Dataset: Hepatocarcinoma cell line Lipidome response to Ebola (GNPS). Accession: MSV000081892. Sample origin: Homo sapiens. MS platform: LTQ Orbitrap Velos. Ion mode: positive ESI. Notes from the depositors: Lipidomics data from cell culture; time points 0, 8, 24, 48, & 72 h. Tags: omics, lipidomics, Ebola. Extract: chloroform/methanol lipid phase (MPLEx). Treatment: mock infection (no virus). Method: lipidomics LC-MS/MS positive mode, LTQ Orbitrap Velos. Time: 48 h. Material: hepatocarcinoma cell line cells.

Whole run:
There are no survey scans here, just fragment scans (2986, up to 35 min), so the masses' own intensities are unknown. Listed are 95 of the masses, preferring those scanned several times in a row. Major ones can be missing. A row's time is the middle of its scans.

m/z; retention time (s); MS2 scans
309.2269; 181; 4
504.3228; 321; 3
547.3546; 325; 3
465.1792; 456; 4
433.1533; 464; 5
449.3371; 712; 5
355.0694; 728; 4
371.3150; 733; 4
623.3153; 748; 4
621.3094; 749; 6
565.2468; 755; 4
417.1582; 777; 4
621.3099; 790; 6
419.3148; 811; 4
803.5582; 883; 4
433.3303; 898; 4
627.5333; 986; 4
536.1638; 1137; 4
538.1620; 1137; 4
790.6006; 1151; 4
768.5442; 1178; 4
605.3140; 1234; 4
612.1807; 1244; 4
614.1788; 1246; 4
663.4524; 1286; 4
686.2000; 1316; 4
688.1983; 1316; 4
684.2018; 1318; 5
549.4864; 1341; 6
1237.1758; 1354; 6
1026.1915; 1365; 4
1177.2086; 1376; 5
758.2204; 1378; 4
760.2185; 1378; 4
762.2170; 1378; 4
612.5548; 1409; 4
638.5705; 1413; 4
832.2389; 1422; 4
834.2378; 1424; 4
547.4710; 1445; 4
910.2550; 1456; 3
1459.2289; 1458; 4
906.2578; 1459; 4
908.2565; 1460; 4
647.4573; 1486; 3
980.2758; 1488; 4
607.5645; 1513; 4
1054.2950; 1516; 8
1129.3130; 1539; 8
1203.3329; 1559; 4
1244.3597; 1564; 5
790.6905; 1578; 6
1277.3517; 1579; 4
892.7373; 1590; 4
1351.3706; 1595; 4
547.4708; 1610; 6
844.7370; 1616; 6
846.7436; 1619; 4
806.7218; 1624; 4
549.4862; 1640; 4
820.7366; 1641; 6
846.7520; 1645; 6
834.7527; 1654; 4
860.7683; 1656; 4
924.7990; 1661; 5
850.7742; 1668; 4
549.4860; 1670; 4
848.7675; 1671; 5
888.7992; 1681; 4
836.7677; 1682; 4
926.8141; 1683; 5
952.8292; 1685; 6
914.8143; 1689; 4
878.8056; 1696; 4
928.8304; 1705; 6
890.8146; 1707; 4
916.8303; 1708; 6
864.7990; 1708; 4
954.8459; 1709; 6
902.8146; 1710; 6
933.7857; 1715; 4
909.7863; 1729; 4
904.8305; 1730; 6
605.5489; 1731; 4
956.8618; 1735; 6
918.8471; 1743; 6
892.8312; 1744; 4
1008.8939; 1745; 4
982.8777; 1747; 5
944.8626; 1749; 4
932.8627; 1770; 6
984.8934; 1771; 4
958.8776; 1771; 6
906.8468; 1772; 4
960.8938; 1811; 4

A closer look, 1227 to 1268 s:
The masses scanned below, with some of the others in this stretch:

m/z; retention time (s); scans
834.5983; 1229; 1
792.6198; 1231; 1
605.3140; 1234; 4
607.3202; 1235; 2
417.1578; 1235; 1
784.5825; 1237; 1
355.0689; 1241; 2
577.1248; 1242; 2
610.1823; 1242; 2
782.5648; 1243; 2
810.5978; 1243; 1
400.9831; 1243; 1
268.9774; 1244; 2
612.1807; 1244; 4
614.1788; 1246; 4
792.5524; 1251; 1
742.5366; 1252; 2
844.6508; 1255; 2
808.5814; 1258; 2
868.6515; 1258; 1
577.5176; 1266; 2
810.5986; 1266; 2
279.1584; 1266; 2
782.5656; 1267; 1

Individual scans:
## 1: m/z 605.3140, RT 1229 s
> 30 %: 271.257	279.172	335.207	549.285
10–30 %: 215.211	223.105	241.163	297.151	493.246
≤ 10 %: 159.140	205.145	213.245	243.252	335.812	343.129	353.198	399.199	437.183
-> The ion is C33H51O6P2+. A better scan would help confirm this.

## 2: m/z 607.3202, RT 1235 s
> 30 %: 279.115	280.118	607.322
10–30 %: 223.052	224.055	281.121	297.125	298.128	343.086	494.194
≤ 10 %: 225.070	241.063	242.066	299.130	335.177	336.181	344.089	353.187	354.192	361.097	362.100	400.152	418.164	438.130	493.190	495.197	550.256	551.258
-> Best ion formula, uncertain: C33H51O6P2+. What was isolated is the M+2 isotope of that ion.

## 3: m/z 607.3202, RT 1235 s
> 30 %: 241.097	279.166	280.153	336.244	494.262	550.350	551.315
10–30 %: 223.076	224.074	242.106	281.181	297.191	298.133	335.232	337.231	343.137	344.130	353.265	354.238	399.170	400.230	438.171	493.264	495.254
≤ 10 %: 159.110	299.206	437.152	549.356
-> Best ion formula, uncertain: C33H51O6P2+. What was isolated is the M+2 isotope of that ion.

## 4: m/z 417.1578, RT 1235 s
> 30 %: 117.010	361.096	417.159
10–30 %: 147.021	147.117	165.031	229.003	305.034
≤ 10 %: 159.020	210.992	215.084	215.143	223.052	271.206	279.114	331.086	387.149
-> Tentatively CC(C)(C)c1ccc(OP2OCC3(COP(O)OC3)CO2)c(C(C)(C)C)c1 (C19H30O6P2, [M+H]+).
Structure candidates for C19H30O6P2 [M+H]+, most likely first: CC(C)(C)c1ccc(OP2OCC3(COP(O)OC3)CO2)c(C(C)(C)C)c1 0.57; CC(C)(C)c1cccc(C(C)(C)C)c1OP1OCC2(COP(O)OC2)CO1 (in silico) 0.03; other 0.40
Assigned peaks: 147.021: C5H8O3P+; 147.117: C11H15+; 210.992: C5H9O5P2+; 229.003: C5H11O6P2+; 305.034: C11H15O6P2+; 331.086: C14H21O5P2+; 361.096: C15H23O6P2+; 387.149: C18H29O5P2+; 417.159: C19H31O6P2+ precursor

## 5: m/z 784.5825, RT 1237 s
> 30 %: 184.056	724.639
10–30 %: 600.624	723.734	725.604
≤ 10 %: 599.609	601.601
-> The ion is C44H83NO8P+. A better scan would help confirm this. Much of the strong signal is not assigned to this ion.

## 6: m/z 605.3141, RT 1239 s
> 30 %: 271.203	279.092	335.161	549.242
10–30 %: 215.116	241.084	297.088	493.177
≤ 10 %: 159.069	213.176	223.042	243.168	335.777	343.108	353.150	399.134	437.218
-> The ion is C33H51O6P2+. A better scan would help confirm this.

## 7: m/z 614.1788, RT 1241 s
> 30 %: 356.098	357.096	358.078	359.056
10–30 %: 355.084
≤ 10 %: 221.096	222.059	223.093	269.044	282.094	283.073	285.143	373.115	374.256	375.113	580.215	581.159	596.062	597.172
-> Formula candidates: C29H32N3O10S+ 0.13.

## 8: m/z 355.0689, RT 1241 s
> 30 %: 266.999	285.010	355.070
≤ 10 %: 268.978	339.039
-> Reads as siloxane background ion.

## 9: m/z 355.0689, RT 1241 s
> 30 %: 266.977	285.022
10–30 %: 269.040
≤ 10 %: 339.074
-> Reads as siloxane background ion. A better scan would help confirm this.

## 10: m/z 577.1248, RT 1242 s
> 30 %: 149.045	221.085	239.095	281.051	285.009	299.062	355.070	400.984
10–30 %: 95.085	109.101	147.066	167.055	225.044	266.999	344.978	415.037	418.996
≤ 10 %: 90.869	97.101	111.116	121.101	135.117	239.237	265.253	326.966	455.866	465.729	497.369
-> Small ions: 135.117 C10H15+, 121.101 C9H13+, 109.101 C8H13+, 97.101 C7H13+, 95.085 C7H11+.

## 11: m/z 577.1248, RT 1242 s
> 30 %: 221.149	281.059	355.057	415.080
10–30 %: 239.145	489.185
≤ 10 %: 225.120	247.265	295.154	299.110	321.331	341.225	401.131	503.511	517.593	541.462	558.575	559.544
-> Reads as siloxane background ion. A better scan would help confirm this.

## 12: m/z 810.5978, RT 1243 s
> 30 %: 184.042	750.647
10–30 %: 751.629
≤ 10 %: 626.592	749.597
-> Best ion formula, uncertain: C46H85NO8P+. Much of the strong signal is not assigned to this ion.

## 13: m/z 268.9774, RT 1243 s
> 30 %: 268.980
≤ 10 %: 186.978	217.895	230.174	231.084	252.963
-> Reads as inorganic or metal-containing ion.

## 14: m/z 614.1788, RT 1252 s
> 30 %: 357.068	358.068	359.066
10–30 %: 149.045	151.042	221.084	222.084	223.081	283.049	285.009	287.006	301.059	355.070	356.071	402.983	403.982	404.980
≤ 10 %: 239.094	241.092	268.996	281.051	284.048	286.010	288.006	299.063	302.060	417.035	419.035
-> Formula candidates: C29H32N3O10S+ 0.14. Small ions: 149.045 C5H9O5+.

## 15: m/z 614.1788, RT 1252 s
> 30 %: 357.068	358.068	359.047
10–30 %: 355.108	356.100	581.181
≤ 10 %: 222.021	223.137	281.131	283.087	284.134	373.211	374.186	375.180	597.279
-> Formula candidates: C29H32N3O10S+ 0.10.

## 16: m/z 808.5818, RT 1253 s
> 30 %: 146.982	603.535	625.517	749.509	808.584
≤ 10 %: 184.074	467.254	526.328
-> Best ion formula, uncertain: C44H84NNaO8P+. Likely class: Glycerophospholipids.
Assigned peaks: 146.982: C2H5NaO4P+; 467.254: C23H41NaO6P+; 603.535: C39H71O4+; 749.509: C41H75NaO8P+; 808.584: C44H84NNaO8P+ precursor

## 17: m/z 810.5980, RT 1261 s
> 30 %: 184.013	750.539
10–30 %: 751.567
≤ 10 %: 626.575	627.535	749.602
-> Best ion formula, uncertain: C46H85NO8P+. A better scan would help confirm this.

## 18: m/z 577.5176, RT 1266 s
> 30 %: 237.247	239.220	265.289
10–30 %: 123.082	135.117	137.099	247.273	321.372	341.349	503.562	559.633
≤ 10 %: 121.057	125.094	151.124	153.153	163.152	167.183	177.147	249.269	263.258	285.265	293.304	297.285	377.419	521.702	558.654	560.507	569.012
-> Best ion formula, uncertain: C37H69O4+.

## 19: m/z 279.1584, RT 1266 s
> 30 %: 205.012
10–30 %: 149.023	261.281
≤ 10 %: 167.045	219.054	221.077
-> C16H23O4+; most likely C16H22O4 as [M+H]+. No structure assigned. Much of the strong signal is not assigned to this ion.

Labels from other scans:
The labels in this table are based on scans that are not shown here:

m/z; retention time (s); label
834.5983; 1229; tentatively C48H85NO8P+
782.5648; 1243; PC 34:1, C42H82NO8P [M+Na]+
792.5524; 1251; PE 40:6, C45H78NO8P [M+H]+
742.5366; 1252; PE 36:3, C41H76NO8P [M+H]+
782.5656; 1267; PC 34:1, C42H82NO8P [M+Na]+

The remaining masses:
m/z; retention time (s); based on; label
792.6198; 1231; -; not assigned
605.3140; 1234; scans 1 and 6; probably C33H51O6P2+
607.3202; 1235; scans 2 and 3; perhaps an isotope peak of C33H51O6P2+
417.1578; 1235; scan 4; tentatively CC(C)(C)c1ccc(OP2OCC3(COP(O)OC3)CO2)c(C(C)(C)C)c1, C19H30O6P2 [M+H]+, usually a lab contaminant
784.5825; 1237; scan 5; probably C44H83NO8P+ (the spectrum may be mixed)
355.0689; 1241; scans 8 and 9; probably a siloxane background ion
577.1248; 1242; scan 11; probably a siloxane background ion
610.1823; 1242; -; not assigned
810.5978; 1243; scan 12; tentatively C46H85NO8P+ (the spectrum may be mixed)
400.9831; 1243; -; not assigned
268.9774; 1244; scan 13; probably an inorganic or metal-containing ion
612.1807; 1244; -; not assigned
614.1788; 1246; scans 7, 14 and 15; not assigned
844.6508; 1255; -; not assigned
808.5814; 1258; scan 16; tentatively C44H84NNaO8P+
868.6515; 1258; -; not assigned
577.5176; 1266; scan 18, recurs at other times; tentatively C37H69O4+ (perhaps background, or a peak's tail)
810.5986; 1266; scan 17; tentatively C46H85NO8P+
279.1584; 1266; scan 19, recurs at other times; probably C16H22O4 [M+H]+ (the spectrum may be mixed) (perhaps background, or a peak's tail)